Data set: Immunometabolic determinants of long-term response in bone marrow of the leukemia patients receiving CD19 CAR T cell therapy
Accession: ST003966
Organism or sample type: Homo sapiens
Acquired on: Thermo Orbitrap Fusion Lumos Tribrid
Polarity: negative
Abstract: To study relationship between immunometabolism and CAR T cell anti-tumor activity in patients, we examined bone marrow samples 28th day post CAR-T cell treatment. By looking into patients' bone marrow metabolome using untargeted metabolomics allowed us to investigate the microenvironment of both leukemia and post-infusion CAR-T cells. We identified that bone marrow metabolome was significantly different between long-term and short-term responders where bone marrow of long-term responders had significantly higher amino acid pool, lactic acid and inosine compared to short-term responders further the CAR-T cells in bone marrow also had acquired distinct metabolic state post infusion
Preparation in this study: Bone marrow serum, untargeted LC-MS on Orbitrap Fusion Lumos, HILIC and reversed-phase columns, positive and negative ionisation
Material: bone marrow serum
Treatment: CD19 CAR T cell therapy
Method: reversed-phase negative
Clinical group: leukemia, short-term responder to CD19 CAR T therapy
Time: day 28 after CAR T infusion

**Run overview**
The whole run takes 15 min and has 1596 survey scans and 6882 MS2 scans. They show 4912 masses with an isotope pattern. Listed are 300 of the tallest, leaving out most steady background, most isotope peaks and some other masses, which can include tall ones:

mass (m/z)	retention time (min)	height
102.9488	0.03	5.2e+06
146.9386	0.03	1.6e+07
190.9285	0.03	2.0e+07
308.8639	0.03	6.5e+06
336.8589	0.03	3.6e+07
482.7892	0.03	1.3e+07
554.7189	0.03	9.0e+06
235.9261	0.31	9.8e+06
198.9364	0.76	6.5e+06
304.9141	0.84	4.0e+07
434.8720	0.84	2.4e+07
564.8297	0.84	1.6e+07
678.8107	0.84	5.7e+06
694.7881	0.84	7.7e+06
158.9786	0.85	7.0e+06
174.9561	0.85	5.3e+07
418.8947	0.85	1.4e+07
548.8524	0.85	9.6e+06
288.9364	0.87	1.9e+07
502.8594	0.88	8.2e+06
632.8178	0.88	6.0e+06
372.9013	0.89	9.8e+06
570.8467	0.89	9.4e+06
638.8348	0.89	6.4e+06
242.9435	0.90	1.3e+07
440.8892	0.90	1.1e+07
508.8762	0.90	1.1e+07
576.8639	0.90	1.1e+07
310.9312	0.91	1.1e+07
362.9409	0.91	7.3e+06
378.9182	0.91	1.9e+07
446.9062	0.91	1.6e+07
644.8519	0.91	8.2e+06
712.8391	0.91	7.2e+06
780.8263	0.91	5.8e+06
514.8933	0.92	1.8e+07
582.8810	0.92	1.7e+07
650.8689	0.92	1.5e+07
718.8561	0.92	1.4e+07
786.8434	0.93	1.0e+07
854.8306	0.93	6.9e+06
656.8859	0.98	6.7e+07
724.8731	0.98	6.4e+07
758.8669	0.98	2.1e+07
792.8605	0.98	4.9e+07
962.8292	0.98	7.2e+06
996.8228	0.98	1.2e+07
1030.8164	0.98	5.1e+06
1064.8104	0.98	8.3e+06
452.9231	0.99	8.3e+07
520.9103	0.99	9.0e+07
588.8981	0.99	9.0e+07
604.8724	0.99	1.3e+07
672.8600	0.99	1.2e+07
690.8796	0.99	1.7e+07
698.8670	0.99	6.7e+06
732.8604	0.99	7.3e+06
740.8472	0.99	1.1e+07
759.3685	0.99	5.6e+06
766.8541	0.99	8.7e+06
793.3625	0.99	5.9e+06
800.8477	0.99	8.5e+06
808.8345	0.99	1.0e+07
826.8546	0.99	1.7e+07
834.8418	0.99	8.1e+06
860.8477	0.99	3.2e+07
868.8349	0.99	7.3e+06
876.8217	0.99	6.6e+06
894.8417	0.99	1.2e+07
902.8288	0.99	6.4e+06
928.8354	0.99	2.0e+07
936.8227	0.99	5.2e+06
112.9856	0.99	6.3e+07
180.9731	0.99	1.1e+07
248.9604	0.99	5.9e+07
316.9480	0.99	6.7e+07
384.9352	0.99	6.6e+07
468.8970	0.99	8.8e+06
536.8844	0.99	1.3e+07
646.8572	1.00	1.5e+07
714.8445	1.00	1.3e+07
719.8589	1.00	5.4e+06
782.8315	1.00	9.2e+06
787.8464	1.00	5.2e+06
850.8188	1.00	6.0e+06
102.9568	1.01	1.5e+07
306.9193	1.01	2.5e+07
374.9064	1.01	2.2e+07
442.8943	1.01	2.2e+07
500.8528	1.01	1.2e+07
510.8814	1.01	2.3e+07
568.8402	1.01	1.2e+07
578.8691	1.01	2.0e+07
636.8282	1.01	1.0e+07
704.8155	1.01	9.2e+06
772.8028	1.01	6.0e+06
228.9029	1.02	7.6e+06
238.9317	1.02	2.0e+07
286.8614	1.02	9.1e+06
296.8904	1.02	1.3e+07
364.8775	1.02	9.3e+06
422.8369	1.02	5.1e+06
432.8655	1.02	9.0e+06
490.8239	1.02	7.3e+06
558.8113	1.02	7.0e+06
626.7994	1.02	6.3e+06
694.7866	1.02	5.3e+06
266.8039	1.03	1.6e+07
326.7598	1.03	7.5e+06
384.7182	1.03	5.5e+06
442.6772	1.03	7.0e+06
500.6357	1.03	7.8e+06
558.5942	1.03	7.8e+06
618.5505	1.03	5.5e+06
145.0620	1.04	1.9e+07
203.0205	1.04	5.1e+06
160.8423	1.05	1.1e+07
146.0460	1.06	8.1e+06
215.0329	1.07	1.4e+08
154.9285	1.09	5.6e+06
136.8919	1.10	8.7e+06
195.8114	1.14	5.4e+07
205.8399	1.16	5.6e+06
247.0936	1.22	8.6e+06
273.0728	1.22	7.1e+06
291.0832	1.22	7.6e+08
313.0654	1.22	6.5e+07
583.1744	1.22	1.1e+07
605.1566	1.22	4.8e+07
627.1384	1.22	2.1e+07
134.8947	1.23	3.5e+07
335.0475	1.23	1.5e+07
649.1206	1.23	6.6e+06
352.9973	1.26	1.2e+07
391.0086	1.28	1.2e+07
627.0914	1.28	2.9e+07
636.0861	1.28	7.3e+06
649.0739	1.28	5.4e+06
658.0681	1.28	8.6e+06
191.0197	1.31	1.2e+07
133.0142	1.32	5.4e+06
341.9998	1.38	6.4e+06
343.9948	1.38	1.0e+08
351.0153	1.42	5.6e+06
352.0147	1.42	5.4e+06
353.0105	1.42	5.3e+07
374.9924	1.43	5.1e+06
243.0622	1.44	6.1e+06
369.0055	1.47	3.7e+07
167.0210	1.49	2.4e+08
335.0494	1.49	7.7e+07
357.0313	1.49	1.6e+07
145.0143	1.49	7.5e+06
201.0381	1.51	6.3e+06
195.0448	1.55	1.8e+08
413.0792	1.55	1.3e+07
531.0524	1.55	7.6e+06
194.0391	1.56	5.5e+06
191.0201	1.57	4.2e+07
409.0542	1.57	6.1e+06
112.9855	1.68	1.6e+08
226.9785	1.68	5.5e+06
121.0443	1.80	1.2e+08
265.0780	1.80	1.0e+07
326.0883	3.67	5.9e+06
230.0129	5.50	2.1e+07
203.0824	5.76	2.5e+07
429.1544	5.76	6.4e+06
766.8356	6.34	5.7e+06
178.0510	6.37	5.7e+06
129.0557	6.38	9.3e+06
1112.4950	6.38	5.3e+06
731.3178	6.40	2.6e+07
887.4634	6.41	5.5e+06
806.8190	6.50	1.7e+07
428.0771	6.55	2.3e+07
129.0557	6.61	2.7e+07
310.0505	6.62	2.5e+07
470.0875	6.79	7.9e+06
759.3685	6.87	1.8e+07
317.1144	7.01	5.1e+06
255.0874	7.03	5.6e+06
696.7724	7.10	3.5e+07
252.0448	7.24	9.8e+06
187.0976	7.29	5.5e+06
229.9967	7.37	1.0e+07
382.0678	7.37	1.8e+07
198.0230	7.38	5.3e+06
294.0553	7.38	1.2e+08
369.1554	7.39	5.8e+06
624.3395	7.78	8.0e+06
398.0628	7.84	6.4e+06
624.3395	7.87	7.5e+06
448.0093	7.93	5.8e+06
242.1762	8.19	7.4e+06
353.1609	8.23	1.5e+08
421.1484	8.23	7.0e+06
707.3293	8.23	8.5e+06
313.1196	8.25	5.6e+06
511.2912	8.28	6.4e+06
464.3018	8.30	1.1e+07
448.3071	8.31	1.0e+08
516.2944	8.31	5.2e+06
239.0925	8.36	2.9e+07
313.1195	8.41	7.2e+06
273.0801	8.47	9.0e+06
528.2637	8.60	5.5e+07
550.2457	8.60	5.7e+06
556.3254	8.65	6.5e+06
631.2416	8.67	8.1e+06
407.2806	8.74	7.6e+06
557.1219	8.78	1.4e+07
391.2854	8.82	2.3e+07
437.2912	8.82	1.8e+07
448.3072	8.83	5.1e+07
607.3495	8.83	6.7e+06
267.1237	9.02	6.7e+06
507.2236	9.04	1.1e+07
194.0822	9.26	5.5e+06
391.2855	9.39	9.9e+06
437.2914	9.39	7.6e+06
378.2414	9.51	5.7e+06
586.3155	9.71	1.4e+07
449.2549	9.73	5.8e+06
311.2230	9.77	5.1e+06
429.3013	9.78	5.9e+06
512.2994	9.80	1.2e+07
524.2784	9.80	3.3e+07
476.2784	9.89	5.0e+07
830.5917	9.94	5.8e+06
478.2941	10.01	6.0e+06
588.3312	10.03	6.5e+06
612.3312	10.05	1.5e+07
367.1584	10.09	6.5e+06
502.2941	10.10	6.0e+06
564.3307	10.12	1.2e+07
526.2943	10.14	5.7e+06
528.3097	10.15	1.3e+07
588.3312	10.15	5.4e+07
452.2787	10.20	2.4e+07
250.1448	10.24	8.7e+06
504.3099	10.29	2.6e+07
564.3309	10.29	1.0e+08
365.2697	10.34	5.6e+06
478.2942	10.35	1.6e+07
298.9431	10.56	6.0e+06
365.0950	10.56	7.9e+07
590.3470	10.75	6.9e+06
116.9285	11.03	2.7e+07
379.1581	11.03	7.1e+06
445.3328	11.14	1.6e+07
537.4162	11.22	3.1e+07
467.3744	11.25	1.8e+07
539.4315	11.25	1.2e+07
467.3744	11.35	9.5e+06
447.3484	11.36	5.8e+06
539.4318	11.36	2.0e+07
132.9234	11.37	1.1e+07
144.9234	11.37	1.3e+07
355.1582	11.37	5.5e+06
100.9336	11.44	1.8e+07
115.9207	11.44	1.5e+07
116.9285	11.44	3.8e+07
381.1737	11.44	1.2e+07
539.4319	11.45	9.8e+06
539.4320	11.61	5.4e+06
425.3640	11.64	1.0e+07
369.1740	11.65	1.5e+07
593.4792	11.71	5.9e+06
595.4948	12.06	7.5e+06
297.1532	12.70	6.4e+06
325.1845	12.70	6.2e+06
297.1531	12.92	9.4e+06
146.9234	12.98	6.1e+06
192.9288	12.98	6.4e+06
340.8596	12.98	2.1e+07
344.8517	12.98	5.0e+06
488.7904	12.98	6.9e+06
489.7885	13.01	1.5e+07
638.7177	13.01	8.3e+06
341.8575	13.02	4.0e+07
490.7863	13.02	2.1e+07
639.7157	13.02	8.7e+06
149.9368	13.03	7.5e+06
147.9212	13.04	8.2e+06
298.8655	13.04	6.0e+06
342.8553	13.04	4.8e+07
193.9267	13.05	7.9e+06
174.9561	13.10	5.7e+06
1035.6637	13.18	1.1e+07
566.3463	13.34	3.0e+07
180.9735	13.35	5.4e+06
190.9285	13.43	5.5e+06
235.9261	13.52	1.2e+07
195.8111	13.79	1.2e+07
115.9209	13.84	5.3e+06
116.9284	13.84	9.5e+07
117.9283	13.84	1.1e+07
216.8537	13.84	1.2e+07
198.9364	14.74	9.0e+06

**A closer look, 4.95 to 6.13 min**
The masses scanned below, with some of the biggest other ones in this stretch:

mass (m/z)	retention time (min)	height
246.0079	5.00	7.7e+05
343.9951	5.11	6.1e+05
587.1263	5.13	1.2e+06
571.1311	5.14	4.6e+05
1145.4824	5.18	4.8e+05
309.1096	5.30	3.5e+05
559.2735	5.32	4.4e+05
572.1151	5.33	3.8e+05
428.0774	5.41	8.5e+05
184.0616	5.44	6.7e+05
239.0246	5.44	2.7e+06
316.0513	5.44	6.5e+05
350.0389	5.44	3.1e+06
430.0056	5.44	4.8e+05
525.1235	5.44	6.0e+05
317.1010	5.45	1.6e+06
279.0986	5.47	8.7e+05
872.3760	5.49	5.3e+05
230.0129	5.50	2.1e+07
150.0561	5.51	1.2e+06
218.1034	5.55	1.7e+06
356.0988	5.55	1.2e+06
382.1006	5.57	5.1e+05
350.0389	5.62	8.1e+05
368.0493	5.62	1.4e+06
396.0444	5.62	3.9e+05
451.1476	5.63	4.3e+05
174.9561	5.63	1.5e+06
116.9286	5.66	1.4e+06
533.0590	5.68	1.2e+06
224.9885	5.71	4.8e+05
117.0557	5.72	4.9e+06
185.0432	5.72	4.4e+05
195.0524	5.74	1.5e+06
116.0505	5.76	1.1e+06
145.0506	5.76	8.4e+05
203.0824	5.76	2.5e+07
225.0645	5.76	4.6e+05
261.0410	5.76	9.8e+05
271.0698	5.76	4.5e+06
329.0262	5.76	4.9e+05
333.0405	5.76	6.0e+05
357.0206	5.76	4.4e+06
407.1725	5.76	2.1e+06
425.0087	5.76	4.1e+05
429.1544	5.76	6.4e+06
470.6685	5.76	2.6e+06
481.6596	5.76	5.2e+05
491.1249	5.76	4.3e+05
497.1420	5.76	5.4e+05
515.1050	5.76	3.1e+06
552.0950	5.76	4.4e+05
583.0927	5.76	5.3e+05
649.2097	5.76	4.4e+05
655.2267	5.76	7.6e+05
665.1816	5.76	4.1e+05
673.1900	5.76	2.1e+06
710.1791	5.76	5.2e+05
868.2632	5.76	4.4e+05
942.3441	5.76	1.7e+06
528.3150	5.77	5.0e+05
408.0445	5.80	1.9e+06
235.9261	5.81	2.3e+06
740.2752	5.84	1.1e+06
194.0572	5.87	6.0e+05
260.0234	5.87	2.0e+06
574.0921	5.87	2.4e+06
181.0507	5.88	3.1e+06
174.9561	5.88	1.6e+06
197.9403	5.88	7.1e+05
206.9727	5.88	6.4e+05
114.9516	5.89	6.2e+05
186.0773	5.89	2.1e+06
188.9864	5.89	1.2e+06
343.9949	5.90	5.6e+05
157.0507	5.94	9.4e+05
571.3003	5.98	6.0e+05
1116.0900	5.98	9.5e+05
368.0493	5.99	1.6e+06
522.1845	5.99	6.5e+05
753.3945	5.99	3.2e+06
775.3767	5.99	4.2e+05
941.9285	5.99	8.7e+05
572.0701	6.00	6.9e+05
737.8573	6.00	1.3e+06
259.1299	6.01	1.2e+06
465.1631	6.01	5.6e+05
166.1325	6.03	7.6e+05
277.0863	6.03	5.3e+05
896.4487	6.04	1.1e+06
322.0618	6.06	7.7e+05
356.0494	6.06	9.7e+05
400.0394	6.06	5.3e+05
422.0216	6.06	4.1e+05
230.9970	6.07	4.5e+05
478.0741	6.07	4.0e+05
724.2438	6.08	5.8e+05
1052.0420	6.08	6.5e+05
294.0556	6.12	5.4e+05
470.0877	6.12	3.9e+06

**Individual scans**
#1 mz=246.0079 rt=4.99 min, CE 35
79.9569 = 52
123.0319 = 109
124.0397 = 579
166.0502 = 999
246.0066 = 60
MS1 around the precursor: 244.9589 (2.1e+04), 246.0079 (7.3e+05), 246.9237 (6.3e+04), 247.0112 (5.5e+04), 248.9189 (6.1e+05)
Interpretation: C8H8NO6S-; most likely C8H9NO6S as [M-H]-. No structure assigned.
Annotated peaks: m/z 123.0319 C6H5NO2-• | m/z 124.0397 C6H6NO2- | m/z 166.0502 C8H8NO3- loss of SO3 | m/z 246.0066 C8H8NO6S- (precursor)

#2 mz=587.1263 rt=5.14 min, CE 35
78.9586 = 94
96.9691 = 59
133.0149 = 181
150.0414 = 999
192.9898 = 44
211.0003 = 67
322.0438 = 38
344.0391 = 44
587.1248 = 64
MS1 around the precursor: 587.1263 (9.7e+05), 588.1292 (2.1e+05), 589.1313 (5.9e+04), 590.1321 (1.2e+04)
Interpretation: Tentatively Nc1ccn(C2OC(COP(=O)(O)OC3C(CO)OC(n4cnc5c(=O)[nH]c(N)nc54)C3O)C(O)C2O)c(=O)n1 or a related isomer (C19H25N8O12P, [M-H]-).
Annotated peaks: m/z 78.9586 O3P- | m/z 96.9691 H2O4P- | m/z 150.0414 C5H4N5O- | m/z 192.9898 C5H6O6P- | m/z 211.0003 C5H8O7P- | m/z 587.1248 C19H24N8O12P- (precursor)
Candidates for C19H25N8O12P [M-H]-, with the chance of each: Nc1ccn(C2OC(COP(=O)(O)OC3C(CO)OC(n4cnc5c(=O)[nH]c(N)nc54)C3O)C(O)C2O)c(=O)n1: 0.42 | Nc1ccn(C2OC(CO)C(OP(=O)(O)OCC3OC(n4cnc5c(=O)[nH]c(N)nc54)C(O)C3O)C2O)c(=O)n1: 0.24 | N=c1ccn(C2OC(CO)C(O)C2OP(=O)(O)OCC2OC(n3cnc4c(O)nc(=N)[nH]c43)C(O)C2O)c(O)n1: 0.08 | Nc1ccn(C2OC(COP(=O)(O)OC3C(O)C(CO)OC3n3cnc4c(=O)[nH]c(N)nc43)C(O)C2O)c(=O)n1: 0.04 | Nc1ccn(C2OC(COP(=O)(O)OCC3OC(n4cnc5c(=O)[nH]c(N)nc54)C(O)C3O)C(O)C2O)c(=O)n1: 0.04 | other: 0.18

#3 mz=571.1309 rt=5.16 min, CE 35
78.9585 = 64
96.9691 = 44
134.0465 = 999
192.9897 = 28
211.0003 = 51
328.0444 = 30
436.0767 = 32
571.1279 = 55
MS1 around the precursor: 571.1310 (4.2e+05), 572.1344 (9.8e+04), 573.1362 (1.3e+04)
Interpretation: Tentatively Nc1ccn(C2OC(COP(=O)(O)OC3C(CO)OC(n4cnc5c(N)ncnc54)C3O)C(O)C2O)c(=O)n1 or a related isomer (C19H25N8O11P, [M-H]-).
Annotated peaks: m/z 78.9585 O3P- | m/z 96.9691 H2O4P- | m/z 134.0465 C5H4N5- | m/z 211.0003 C5H8O7P- | m/z 571.1279 C19H24N8O11P- (precursor)
Candidates for C19H25N8O11P [M-H]-, with the chance of each: Nc1ccn(C2OC(COP(=O)(O)OC3C(CO)OC(n4cnc5c(N)ncnc54)C3O)C(O)C2O)c(=O)n1: 0.28 | CpA, Nc1ccn(C2OC(CO)C(OP(=O)(O)OCC3OC(n4cnc5c(N)ncnc54)C(O)C3O)C2O)c(=O)n1: 0.20 | Nc1ccn(C2OC(CO)C(O)C2OP(=O)(O)OCC2OC(n3cnc4c(N)ncnc43)C(O)C2O)c(=O)n1: 0.13 | Nc1ccn(C2OC(COP(=O)(O)OC3C(O)C(CO)OC3n3cnc4c(N)ncnc43)C(O)C2O)c(=O)n1: 0.07 | other: 0.32

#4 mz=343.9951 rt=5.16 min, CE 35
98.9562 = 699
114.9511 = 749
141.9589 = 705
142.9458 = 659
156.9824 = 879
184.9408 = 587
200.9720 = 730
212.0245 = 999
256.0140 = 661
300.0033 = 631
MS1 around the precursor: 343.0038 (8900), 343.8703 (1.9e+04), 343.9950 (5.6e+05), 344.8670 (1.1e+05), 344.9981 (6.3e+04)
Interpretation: Likely inorganic or metal-containing ion.

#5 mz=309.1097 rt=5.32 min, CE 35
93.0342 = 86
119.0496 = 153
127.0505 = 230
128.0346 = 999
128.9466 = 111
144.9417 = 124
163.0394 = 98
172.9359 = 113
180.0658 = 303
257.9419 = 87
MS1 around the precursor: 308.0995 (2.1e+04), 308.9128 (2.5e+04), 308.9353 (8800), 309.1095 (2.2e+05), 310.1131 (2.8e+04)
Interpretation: Level 3: C14H18N2O6 | [M-H]- | Glutamyltyrosine or isomer | NC(CCC(=O)NC(Cc1ccc(O)cc1)C(=O)O)C(=O)O.
Annotated peaks: m/z 93.0342 C6H5O- | m/z 119.0496 C8H7O- | m/z 127.0505 C5H7N2O2- | m/z 128.0346 C5H6NO3- | m/z 163.0394 C9H7O3- | m/z 180.0658 C9H10NO3-

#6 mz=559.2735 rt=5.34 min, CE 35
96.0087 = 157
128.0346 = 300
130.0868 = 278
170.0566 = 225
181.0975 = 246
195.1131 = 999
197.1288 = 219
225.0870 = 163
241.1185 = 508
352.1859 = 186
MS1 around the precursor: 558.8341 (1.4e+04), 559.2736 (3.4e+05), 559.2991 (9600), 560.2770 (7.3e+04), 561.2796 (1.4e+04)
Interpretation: No formula scored well. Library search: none.

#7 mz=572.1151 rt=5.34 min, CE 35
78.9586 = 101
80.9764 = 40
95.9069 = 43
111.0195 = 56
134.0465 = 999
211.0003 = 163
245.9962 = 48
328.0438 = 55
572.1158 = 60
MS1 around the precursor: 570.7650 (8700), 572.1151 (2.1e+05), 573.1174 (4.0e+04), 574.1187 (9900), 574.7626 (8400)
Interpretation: C19H23N7O12P-; most likely C19H24N7O12P as [M-H]-. No structure assigned.
Annotated peaks: m/z 78.9586 O3P- | m/z 111.0195 C4H3N2O2- | m/z 134.0465 C5H4N5- | m/z 211.0003 C5H8O7P- | m/z 572.1158 C19H23N7O12P- (precursor)
Candidates for C19H24N7O12P [M-H]-, with the chance of each: Nc1ncnc2c1ncn2C1OC(CO)C(OP(=O)(O)OCC2OC(n3ccc(=O)[nH]c3=O)C(O)C2O)C1O: 0.48 | Uridylyladenosine, Nc1ncnc2c1ncn2C1OC(COP(=O)(O)OC2C(CO)OC(n3ccc(=O)[nH]c3=O)C2O)C(O)C1O: 0.15 | Nc1ncnc2c1ncn2C1OC(CO)C(O)C1OP(=O)(O)OCC1OC(n2ccc(=O)[nH]c2=O)C(O)C1O: 0.07 | Nc1ncnc2c1ncn2C1OC(COP(=O)(O)OC2C(O)C(CO)OC2n2ccc(O)nc2=O)C(O)C1O: 0.05 | other: 0.25

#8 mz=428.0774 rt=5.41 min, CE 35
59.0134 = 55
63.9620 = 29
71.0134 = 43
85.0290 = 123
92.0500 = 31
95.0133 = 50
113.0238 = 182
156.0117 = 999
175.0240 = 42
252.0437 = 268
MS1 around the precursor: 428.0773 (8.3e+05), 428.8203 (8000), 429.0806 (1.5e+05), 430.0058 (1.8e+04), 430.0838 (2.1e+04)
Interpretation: Tentatively Cc1cc(N(C2OC(C(=O)O)C(O)C(O)C2O)S(=O)(=O)c2ccc(N)cc2)no1 or a related isomer (C16H19N3O9S, [M-H]-). Class: Organooxygen compounds.
Annotated peaks: m/z 59.0134 C2H3O2- | m/z 71.0134 C3H3O2- | m/z 85.0290 C4H5O2- | m/z 95.0133 C5H3O2- | m/z 113.0238 C5H5O3- | m/z 156.0117 C6H6NO2S- | m/z 175.0240 C6H7O6- | m/z 252.0437 C10H10N3O3S-
Candidates for C16H19N3O9S [M-H]-, with the chance of each: Cc1cc(N(C2OC(C(=O)O)C(O)C(O)C2O)S(=O)(=O)c2ccc(N)cc2)no1: 0.38 | other: 0.62

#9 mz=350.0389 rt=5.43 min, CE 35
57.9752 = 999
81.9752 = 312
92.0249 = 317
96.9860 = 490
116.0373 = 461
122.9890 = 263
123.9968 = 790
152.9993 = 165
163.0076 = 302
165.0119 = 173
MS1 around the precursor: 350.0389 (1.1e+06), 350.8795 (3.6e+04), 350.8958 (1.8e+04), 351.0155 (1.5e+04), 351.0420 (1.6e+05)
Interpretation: C13H12N5O3S2-; most likely C13H13N5O3S2 as [M-H]-. No structure assigned.
Annotated peaks: m/z 57.9752 CNS- | m/z 81.9752 C3NS- | m/z 92.0249 C4H2N3- | m/z 96.9860 C3HN2S- | m/z 116.0373 C7H4N2-• | m/z 122.9890 C4HN3S-• | m/z 123.9968 C4H2N3S- | m/z 152.9993 C5H3N3OS-• | m/z 165.0119 C7H5N2OS-

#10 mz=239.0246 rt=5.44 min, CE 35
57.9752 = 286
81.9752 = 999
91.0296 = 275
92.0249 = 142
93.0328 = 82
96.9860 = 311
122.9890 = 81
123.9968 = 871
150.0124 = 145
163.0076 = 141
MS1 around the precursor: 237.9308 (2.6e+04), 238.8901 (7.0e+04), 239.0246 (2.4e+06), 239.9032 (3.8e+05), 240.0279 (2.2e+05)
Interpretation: Ion formula C8H7N4O3S-; adduct and structure open.
Annotated peaks: m/z 57.9752 CNS- | m/z 81.9752 C3NS- | m/z 91.0296 C5H3N2- | m/z 92.0249 C4H2N3- | m/z 96.9860 C3HN2S- | m/z 123.9968 C4H2N3S- | m/z 150.0124 C6H4N3S- loss of C2H3NO3

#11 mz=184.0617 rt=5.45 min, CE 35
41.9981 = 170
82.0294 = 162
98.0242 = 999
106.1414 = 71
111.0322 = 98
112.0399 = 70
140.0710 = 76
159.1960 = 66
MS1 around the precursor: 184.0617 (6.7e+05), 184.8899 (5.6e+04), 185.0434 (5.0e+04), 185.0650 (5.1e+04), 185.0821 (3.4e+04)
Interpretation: C8H10NO4-; most likely C8H11NO4 as [M-H]-. No structure assigned.
Annotated peaks: m/z 41.9981 CNO- | m/z 82.0294 C4H4NO- | m/z 98.0242 C4H4NO2- loss of C4H6O2 | m/z 112.0399 C5H6NO2- loss of C3H4O2 | m/z 140.0710 C7H10NO2- loss of CO2
Candidates for C8H11NO4 [M-H]-, with the chance of each: 2-(2,5-dioxopyrrolidin-1-yl)butanoic acid, CCC(C(=O)O)N1C(=O)CCC1=O: 0.41 | other: 0.59

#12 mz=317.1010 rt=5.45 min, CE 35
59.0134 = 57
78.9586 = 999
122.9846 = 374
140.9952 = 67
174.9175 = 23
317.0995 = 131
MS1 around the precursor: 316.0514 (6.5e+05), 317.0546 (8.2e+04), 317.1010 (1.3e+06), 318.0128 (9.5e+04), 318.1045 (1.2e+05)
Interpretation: Ion formula probably C10H22O9P-.
Annotated peaks: m/z 59.0134 C2H3O2- | m/z 78.9586 O3P- | m/z 122.9846 C2H4O4P- | m/z 140.9952 C2H6O5P- | m/z 317.0995 C10H22O9P- (precursor)

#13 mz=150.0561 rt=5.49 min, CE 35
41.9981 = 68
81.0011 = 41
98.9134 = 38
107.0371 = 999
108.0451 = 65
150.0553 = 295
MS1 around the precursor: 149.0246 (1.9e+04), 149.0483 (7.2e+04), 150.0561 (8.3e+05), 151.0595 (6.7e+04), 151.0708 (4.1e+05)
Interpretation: Ion formula C8H8NO2-; adduct and structure open.
Annotated peaks: m/z 41.9981 CNO- | m/z 107.0371 C6H5NO-• | m/z 108.0451 C6H6NO- loss of C2H2O | m/z 150.0553 C8H8NO2- (precursor)

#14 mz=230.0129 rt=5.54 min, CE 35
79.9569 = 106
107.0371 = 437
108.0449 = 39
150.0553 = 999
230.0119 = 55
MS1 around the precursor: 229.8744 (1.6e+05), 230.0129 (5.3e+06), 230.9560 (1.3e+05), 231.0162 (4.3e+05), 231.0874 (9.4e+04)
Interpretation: Ion formula C8H8NO5S-; adduct and structure open.
Annotated peaks: m/z 107.0371 C6H5NO-• | m/z 150.0553 C8H8NO2- loss of SO3 | m/z 230.0119 C8H8NO5S- (precursor)

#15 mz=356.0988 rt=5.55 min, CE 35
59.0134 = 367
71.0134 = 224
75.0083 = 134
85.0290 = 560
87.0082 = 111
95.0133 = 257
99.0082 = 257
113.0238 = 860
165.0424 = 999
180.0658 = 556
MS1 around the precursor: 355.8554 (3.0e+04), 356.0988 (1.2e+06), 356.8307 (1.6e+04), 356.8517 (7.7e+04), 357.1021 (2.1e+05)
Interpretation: C15H18NO9-; most likely C15H19NO9 as [M-H]-. No structure assigned.
Annotated peaks: m/z 59.0134 C2H3O2- | m/z 71.0134 C3H3O2- | m/z 75.0083 C2H3O3- | m/z 85.0290 C4H5O2- | m/z 87.0082 C3H3O3- | m/z 95.0133 C5H3O2- | m/z 99.0082 C4H3O3- | m/z 113.0238 C5H5O3- | m/z 165.0424 C8H7NO3-• | m/z 180.0658 C9H10NO3-
Candidates for C15H19NO9 [M-H]-, with the chance of each: 2-methoxyacetaminophen glucuronide, COc1cc(OC2OC(C(=O)O)C(O)C(O)C2O)ccc1NC(C)=O: 0.07 | COc1cc(NC(C)=O)ccc1OC1OC(C(=O)O)C(O)C(O)C1O: 0.04 | other: 0.89

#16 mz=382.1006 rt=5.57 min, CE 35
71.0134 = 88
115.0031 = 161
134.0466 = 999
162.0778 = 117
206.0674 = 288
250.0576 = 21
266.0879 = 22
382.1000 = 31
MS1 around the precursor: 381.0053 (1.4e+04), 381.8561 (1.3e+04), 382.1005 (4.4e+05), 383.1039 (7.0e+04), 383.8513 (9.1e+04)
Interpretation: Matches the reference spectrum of S-N6-succinyladenosine. Formula C14H17N5O8, ion [M-H]-, structure C(=O)(O)C(CC(=O)O)Nc1ncnc2c1ncn2C1OC(CO)C(O)C1O.
Annotated peaks: m/z 71.0134 C3H3O2- | m/z 115.0031 C4H3O4- (piece *C(CC(=O)O)C(=O)O) | m/z 134.0466 C5H4N5- deprotonated adenine | m/z 162.0778 C7H8N5- | m/z 206.0674 C8H8N5O2- | m/z 250.0576 C9H8N5O4- (piece *n1cnc2c(NC(CC(=O)O)C(=O)O)ncnc21) | m/z 266.0879 C10H12N5O4- (piece *Nc1ncnc2c1ncn2C1OC(CO)C(O)C1O) | m/z 382.1000 C14H16N5O8- (precursor)

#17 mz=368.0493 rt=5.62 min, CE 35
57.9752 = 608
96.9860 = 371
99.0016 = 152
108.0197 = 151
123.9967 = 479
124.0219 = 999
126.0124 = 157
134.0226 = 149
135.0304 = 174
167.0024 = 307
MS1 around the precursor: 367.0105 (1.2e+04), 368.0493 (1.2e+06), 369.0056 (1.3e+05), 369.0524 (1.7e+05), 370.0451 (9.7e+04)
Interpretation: C13H14N5O4S2-; most likely C13H15N5O4S2 as [M-H]-. No structure assigned.
Annotated peaks: m/z 57.9752 CNS- | m/z 96.9860 C3HN2S- | m/z 99.0016 C3H3N2S- | m/z 108.0197 C4H2N3O- | m/z 123.9967 C4H2N3S- | m/z 124.0219 C6H6NS- | m/z 126.0124 C4H4N3S- | m/z 167.0024 C5H3N4OS-
Candidates for C13H15N5O4S2 [M-H]-, with the chance of each: CC1OC(=O)C2=C1CSC(CNC(=O)C(=NO)c1csc(N)n1)N2: 0.15 | other: 0.85

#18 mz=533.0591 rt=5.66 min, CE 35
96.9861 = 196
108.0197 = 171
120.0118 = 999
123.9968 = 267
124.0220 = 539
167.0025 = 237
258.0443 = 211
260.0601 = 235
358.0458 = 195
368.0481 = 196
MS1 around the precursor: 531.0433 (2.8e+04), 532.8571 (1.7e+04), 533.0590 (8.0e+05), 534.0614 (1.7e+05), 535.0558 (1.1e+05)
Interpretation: No formula scored well. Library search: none.

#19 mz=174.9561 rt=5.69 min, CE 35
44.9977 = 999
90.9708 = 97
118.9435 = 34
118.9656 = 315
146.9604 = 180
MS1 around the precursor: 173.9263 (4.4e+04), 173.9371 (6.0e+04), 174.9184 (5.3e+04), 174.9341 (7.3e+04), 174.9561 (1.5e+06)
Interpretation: Likely inorganic or metal-containing ion.

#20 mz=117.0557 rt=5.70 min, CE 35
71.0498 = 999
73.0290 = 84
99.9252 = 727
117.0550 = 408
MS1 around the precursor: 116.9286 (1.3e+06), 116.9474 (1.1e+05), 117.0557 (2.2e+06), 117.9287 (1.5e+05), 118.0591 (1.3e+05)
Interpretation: Ion formula C5H9O3-; adduct and structure open.
Annotated peaks: m/z 71.0498 C4H7O- loss of CH2O2 | m/z 73.0290 C3H5O2- loss of C2H4O | m/z 117.0550 C5H9O3- (precursor)

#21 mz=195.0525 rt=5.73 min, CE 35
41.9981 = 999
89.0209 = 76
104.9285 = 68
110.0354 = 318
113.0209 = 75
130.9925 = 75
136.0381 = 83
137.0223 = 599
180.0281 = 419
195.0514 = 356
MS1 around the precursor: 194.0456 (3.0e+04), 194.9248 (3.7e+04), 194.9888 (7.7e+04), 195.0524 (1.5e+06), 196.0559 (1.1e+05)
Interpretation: C7H7N4O3-; most likely C7H8N4O3 as [M-H]-. No structure assigned.
Annotated peaks: m/z 41.9981 CNO- | m/z 110.0354 C4H4N3O- loss of C3H3NO2 | m/z 137.0223 C5H3N3O2-• | m/z 180.0281 C6H4N4O3-• | m/z 195.0514 C7H7N4O3- (precursor)
Candidates for C7H8N4O3 [M-H]-, with the chance of each: 1,7-dimethyluric acid, Cn1c(=O)[nH]c2[nH]c(=O)n(C)c2c1=O: 0.19 | 1,3-dimethyluric acid, Cn1c(=O)c2[nH]c(=O)[nH]c2n(C)c1=O: 0.08 | 6,8-dihydroxy-3,7-dimethylpurin-2-one, Cn1c(=O)[nH]c(=O)c2c1[nH]c(=O)n2C: 0.05 | other: 0.68

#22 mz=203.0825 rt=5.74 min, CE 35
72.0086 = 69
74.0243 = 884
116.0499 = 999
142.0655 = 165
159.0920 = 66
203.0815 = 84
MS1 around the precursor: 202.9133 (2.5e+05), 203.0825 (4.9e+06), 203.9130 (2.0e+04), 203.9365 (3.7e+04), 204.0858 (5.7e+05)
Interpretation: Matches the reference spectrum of Tryptophan. Formula C11H12N2O2, ion [M-H]-, structure NC(Cc1c[nH]c2ccccc12)C(=O)O.
Annotated peaks: m/z 72.0086 C2H2NO2- | m/z 74.0243 C2H4NO2- glycinate | m/z 116.0499 C8H6N- (piece *c1c[nH]c2ccccc12) | m/z 142.0655 C10H8N- loss of CH3NO2 | m/z 159.0920 C10H11N2- loss of CO2 | m/z 203.0815 C11H11N2O2- (precursor)

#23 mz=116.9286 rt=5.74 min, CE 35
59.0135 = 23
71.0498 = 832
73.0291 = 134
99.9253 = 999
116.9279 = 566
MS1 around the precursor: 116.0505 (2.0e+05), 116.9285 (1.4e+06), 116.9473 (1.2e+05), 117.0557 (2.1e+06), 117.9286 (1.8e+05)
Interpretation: No formula scored well. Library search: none. The spectrum may be mixed.

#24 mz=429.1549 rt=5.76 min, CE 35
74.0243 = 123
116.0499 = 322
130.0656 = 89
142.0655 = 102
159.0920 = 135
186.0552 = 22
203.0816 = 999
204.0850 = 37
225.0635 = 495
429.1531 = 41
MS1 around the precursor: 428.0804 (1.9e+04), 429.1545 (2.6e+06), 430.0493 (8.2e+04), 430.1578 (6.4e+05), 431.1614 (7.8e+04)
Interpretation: Elutes with scan 22, and the two masses fit one molecule, C11H12N2O2, as [M-H]- there and [2M+Na-2H]- here. The ion is then C22H22N4NaO4-.
Annotated peaks: m/z 74.0243 C2H4NO2- | m/z 116.0499 C8H6N- | m/z 130.0656 C9H8N- | m/z 142.0655 C10H8N- | m/z 159.0920 C10H11N2- | m/z 203.0816 C11H11N2O2- | m/z 225.0635 C11H10N2NaO2- | m/z 429.1531 C22H22N4NaO4- (precursor)

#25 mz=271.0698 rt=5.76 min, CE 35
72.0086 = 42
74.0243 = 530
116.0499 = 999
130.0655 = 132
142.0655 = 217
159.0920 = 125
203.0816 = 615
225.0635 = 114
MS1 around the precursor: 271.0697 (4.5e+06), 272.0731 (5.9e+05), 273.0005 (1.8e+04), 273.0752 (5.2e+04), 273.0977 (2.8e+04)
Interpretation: Appears at about the same time as scan 22, and together they fit one molecule, C11H12N2O2, as [M-H]- there and [M-H+HCOONa]- here. So this ion is probably C12H12N2NaO4-.
Annotated peaks: m/z 72.0086 C2H2NO2- | m/z 74.0243 C2H4NO2- | m/z 116.0499 C8H6N- | m/z 130.0655 C9H8N- | m/z 142.0655 C10H8N- | m/z 159.0920 C10H11N2- | m/z 203.0816 C11H11N2O2- loss of CHNaO2 | m/z 225.0635 C11H10N2NaO2- loss of CH2O2

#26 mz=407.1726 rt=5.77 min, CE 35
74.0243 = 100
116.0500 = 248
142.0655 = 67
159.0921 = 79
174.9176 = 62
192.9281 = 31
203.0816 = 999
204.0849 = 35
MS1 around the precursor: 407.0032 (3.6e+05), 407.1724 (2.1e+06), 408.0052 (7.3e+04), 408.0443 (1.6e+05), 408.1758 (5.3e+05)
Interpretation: Appears at about the same time as scan 22, and together they fit one molecule, C11H12N2O2, as [M-H]- there and [2M-H]- here. That would make the ion C22H23N4O4-.
Annotated peaks: m/z 74.0243 C2H4NO2- | m/z 116.0500 C8H6N- | m/z 142.0655 C10H8N- | m/z 159.0921 C10H11N2- | m/z 203.0816 C11H11N2O2-

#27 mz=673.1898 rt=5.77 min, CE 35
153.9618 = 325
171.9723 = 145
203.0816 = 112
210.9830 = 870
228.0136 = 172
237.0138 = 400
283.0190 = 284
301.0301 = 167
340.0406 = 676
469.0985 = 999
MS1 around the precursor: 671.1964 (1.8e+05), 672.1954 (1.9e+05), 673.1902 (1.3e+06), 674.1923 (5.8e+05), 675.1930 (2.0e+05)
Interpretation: Ranked ion formulas (unconfirmed): C23H39N4O15P2-, score 0.42. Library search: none.

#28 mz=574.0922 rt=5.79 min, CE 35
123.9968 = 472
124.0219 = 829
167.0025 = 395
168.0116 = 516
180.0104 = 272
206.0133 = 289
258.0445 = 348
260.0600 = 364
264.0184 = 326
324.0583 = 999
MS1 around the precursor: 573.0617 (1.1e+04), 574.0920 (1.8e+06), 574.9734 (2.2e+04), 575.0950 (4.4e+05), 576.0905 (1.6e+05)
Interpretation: No formula scored well. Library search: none.

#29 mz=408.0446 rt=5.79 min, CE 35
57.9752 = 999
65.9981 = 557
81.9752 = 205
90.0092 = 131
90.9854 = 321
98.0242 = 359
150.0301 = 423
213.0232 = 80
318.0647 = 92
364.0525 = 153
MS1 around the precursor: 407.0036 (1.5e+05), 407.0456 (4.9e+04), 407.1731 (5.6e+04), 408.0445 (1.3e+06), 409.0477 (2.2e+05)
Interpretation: Mass differences fit CO2 to 364.0525. No formula scored well. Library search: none.

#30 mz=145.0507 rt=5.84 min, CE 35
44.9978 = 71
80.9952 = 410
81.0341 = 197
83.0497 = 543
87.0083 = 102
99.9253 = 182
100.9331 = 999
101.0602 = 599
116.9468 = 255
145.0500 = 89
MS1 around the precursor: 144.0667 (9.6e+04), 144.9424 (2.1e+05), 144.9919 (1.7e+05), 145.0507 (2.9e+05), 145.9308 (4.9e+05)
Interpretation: Ion formula C6H9O4-; adduct and structure open. Much of the strong signal is not assigned to this ion. The spectrum may be mixed.

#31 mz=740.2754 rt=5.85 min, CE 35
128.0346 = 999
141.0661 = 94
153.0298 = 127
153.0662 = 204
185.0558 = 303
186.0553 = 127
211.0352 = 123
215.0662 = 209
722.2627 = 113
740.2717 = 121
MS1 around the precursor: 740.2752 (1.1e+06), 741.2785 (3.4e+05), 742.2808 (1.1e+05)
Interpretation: No formula scored well. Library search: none.

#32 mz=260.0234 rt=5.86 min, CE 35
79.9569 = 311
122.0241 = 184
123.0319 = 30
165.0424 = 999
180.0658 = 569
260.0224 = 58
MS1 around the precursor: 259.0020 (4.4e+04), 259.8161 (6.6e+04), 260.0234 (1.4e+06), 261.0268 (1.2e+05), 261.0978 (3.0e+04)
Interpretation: Tentatively (4-acetamido-2-methoxyphenyl) hydrogen sulfate, COc1cc(NC(C)=O)ccc1OS(=O)(=O)O or a related isomer (C9H11NO6S, [M-H]-). Class: Organic sulfuric acids and derivatives.
Annotated peaks: m/z 122.0241 C6H4NO2- | m/z 165.0424 C8H7NO3-• | m/z 180.0658 C9H10NO3- loss of SO3 | m/z 260.0224 C9H10NO6S- (precursor)
Candidates for C9H11NO6S [M-H]-, with the chance of each: (4-acetamido-2-methoxyphenyl) hydrogen sulfate, COc1cc(NC(C)=O)ccc1OS(=O)(=O)O: 0.16 | other: 0.84

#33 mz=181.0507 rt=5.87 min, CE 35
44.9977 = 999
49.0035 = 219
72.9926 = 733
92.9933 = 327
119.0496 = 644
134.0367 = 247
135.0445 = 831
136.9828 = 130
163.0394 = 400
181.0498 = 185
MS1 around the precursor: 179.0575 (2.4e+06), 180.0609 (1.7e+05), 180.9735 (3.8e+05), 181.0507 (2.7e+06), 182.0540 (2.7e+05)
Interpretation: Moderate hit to Hydroxyphenyllactic acid, OC(Cc1ccc(O)cc1)C(=O)O; C9H10O4 as [M-H]-. The formula is firmer than the structure. The spectrum does not separate it from 4-Hydroxyphenyllactic acid (CC(O)(C(=O)O)c1ccc(O)cc1).
Annotated peaks: m/z 44.9977 CHO2- | m/z 72.9926 C2HO3- | m/z 119.0496 C8H7O- loss of CH2O3 | m/z 134.0367 C8H6O2-• | m/z 135.0445 C8H7O2- loss of CH2O2 | m/z 163.0394 C9H7O3- loss of H2O | m/z 181.0498 C9H9O4- (precursor)

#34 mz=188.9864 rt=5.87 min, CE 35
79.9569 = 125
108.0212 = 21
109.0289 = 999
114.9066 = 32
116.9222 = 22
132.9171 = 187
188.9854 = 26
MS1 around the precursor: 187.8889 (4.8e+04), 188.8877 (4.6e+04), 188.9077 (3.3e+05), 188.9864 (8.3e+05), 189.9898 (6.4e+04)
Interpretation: C6H5O5S-; most likely C6H6O5S as [M-H]-. No structure assigned.
Annotated peaks: m/z 109.0289 C6H5O2- loss of SO3 | m/z 188.9854 C6H5O5S- (precursor)
Candidates for C6H6O5S [M-H]-, with the chance of each: Pyrocatechol sulfate, O=S(=O)(O)Oc1ccccc1O: 0.23 | Quinol sulfate, O=S(=O)(O)Oc1ccc(O)cc1: 0.05 | other: 0.72

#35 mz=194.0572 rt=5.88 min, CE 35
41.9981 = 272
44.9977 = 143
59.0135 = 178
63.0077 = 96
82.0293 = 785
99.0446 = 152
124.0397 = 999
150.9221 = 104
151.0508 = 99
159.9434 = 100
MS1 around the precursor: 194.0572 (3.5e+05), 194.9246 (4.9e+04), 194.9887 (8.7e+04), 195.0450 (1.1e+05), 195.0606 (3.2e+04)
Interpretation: C8H8N3O3-; most likely C8H9N3O3 as [M-H]-. No structure assigned.
Annotated peaks: m/z 41.9981 CNO- | m/z 44.9977 CHO2- | m/z 59.0135 C2H3O2- | m/z 63.0077 CH3O3- | m/z 82.0293 C4H4NO- | m/z 99.0446 C5H7O2- loss of C3HN3O | m/z 124.0397 C6H6NO2- loss of C2H2N2O | m/z 151.0508 C7H7N2O2- loss of HNCO

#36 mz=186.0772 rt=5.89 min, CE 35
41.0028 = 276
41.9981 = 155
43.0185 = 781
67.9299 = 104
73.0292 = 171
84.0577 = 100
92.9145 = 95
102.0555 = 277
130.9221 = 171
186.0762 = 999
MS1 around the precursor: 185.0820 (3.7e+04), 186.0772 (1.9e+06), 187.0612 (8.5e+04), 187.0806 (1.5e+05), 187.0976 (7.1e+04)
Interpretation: C8H12NO4-; most likely C8H13NO4 as [M-H]-. No structure assigned.
Annotated peaks: m/z 41.0028 C2HO- | m/z 41.9981 CNO- | m/z 43.0185 C2H3O- | m/z 73.0292 C3H5O2- | m/z 102.0555 C4H8NO2- loss of C4H4O2 | m/z 186.0762 C8H12NO4- (precursor)

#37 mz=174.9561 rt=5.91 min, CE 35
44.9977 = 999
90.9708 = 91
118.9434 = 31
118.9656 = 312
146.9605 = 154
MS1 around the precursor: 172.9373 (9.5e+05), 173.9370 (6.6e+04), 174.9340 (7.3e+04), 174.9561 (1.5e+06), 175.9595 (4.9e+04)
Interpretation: Likely inorganic or metal-containing ion.

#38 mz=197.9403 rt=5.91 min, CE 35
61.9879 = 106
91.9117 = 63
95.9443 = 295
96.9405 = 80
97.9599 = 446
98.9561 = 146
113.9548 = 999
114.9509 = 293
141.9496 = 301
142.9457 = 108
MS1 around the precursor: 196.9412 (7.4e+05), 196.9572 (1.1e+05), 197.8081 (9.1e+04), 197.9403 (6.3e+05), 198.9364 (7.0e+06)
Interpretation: Likely inorganic or metal-containing ion.

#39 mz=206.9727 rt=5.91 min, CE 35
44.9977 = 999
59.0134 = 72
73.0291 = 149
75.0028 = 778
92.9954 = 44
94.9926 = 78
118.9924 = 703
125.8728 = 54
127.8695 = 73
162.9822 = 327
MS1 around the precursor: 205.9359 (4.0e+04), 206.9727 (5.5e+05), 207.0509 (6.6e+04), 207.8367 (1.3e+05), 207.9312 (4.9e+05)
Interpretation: Mass differences fit CO2 to 162.9822. No formula scored well. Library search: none.

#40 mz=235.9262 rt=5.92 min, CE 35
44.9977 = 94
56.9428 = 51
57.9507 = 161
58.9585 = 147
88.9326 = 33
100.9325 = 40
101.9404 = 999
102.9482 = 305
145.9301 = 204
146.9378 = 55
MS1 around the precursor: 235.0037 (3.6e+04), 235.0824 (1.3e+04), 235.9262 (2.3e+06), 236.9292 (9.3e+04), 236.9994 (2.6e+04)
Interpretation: Likely inorganic or metal-containing ion.

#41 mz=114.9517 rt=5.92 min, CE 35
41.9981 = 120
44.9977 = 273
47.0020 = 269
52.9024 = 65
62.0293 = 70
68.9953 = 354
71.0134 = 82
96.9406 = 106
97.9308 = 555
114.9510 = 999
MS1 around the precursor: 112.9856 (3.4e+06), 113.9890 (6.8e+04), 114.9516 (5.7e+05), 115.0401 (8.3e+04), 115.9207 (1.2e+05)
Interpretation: Mass differences fit H2O to 96.9406. No formula scored well. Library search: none.

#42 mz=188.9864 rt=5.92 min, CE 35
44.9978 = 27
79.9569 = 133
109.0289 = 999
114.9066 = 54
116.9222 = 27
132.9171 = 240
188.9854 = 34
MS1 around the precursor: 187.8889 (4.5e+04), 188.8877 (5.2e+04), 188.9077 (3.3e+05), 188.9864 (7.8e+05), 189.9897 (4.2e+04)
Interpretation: C6H5O5S-; most likely C6H6O5S as [M-H]-. No structure assigned. This scan alone may not settle the call.
Annotated peaks: m/z 109.0289 C6H5O2- loss of SO3 | m/z 188.9854 C6H5O5S- (precursor)
Candidates for C6H6O5S [M-H]-, with the chance of each: Pyrocatechol sulfate, O=S(=O)(O)Oc1ccccc1O: 0.23 | Quinol sulfate, O=S(=O)(O)Oc1ccc(O)cc1: 0.11 | resorcinol sulfate, O=S(=O)(O)Oc1cccc(O)c1: 0.03 | other: 0.63

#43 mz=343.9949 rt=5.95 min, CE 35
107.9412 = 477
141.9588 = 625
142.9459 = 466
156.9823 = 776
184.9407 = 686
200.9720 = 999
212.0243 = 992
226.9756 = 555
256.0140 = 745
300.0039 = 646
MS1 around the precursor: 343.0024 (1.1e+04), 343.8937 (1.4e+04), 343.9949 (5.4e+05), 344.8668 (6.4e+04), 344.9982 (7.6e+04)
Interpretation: Likely inorganic or metal-containing ion.

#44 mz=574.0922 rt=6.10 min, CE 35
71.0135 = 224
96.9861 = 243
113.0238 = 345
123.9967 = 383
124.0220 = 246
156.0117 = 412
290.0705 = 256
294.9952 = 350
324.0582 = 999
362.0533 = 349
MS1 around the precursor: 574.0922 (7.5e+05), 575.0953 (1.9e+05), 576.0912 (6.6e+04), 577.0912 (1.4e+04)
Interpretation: No formula scored well. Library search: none.

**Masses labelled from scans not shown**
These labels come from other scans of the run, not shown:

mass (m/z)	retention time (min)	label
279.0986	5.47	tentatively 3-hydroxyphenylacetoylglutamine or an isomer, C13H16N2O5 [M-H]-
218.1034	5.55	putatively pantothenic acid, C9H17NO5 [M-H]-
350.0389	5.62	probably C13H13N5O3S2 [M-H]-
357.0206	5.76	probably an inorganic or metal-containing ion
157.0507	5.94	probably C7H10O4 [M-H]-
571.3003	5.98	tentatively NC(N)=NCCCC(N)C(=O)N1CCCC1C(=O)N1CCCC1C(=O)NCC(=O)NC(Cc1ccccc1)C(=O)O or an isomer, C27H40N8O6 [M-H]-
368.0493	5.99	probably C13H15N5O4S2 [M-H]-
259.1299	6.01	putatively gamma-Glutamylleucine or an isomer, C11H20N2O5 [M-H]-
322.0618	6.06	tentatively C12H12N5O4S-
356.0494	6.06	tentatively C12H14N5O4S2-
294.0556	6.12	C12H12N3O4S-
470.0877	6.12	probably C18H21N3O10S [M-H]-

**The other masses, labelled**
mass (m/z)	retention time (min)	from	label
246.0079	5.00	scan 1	probably C8H9NO6S [M-H]-
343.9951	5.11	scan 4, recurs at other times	probably an inorganic or metal-containing ion (perhaps background, or a peak's tail)
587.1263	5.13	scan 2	tentatively Nc1ccn(C2OC(COP(=O)(O)OC3C(CO)OC(n4cnc5c(=O)[nH]c(N)nc54)C3O)C(O)C2O)c(=O)n1 or an isomer, C19H25N8O12P [M-H]-
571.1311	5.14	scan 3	tentatively Nc1ccn(C2OC(COP(=O)(O)OC3C(CO)OC(n4cnc5c(N)ncnc54)C3O)C(O)C2O)c(=O)n1 or an isomer, C19H25N8O11P [M-H]-
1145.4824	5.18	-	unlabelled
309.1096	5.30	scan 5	tentatively Glutamyltyrosine or an isomer, C14H18N2O6 [M-H]-
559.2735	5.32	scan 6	unlabelled
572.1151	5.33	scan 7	probably C19H24N7O12P [M-H]-
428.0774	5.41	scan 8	tentatively Cc1cc(N(C2OC(C(=O)O)C(O)C(O)C2O)S(=O)(=O)c2ccc(N)cc2)no1 or an isomer, C16H19N3O9S [M-H]-
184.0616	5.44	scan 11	probably C8H11NO4 [M-H]-
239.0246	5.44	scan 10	C8H7N4O3S-
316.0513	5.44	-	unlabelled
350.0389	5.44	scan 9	probably C13H13N5O3S2 [M-H]-
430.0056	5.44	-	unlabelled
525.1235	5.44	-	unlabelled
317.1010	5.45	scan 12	tentatively C10H22O9P-
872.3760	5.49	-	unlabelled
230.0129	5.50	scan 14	C8H8NO5S-
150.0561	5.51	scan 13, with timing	C8H8NO2-, probably an in-source fragment of the molecule that gives 230.0129 (C8H8NO5S-)
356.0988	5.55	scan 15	probably C15H19NO9 [M-H]-
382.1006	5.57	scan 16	putatively S-N6-succinyladenosine, C14H17N5O8 [M-H]-
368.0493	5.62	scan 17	probably C13H15N5O4S2 [M-H]-
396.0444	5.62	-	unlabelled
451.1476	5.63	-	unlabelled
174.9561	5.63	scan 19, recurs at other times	probably an inorganic or metal-containing ion (perhaps background, or a peak's tail)
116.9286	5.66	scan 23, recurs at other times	unlabelled (perhaps background, or a peak's tail)
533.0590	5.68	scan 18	unlabelled
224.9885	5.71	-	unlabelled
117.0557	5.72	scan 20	C5H9O3-
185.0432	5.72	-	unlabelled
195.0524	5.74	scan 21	probably C7H8N4O3 [M-H]-
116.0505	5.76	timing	probably an in-source fragment of the molecule that gives 203.0824 (putatively Tryptophan)
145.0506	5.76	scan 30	probably C6H9O4- (the spectrum may be mixed)
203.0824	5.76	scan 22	putatively Tryptophan, C11H12N2O2 [M-H]-
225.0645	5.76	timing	probably [M+Na-2H]- of the molecule that gives 203.0824 (putatively Tryptophan)
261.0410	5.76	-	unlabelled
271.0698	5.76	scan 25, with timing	probably [M-H+HCOONa]- of the molecule that gives 203.0824 (putatively Tryptophan)
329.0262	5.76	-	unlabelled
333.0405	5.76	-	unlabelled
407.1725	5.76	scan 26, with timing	probably [2M-H]- of the molecule that gives 203.0824 (putatively Tryptophan)
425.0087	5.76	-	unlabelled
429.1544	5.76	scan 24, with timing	probably [2M+Na-2H]- of the molecule that gives 203.0824 (putatively Tryptophan)
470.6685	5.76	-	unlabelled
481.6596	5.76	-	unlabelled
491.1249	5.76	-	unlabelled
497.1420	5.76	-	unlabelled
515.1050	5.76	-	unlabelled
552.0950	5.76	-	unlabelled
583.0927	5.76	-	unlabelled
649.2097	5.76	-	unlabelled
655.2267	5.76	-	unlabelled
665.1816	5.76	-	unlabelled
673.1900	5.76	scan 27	unlabelled
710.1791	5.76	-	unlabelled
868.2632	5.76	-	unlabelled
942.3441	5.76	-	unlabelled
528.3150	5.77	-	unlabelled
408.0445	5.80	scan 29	unlabelled
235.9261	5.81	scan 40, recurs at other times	probably an inorganic or metal-containing ion (perhaps background, or a peak's tail)
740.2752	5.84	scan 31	unlabelled
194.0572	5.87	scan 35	probably C8H9N3O3 [M-H]-
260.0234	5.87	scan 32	tentatively (4-acetamido-2-methoxyphenyl) hydrogen sulfate or an isomer, C9H11NO6S [M-H]-
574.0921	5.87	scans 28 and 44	unlabelled
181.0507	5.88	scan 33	tentatively Hydroxyphenyllactic acid or an isomer, C9H10O4 [M-H]-
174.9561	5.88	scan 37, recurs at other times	probably an inorganic or metal-containing ion (perhaps background, or a peak's tail)
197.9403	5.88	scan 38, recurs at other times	probably an inorganic or metal-containing ion (perhaps background, or a peak's tail)
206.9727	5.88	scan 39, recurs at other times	unlabelled (perhaps background, or a peak's tail)
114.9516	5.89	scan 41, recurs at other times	unlabelled (perhaps background, or a peak's tail)
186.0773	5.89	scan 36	probably C8H13NO4 [M-H]-
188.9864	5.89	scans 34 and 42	probably C6H6O5S [M-H]-
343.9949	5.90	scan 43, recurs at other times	probably an inorganic or metal-containing ion (perhaps background, or a peak's tail)
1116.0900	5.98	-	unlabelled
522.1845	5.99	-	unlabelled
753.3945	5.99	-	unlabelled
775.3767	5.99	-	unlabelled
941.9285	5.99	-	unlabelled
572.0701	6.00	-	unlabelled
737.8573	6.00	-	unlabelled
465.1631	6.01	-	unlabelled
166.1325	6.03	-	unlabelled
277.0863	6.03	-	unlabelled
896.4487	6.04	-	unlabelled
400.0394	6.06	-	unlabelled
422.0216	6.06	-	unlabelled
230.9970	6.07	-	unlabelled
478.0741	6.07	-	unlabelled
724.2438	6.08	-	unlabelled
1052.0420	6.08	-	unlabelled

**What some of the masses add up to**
- At 5.76 min, 6 masses probably come from one molecule, putatively Tryptophan (C11H12N2O2): 203.0824 [M-H]-, 225.0645 [M+Na-2H]-, 271.0698 [M-H+HCOONa]-, 407.1725 [2M-H]-, 429.1544 [2M+Na-2H]- and 116.0505 fragment.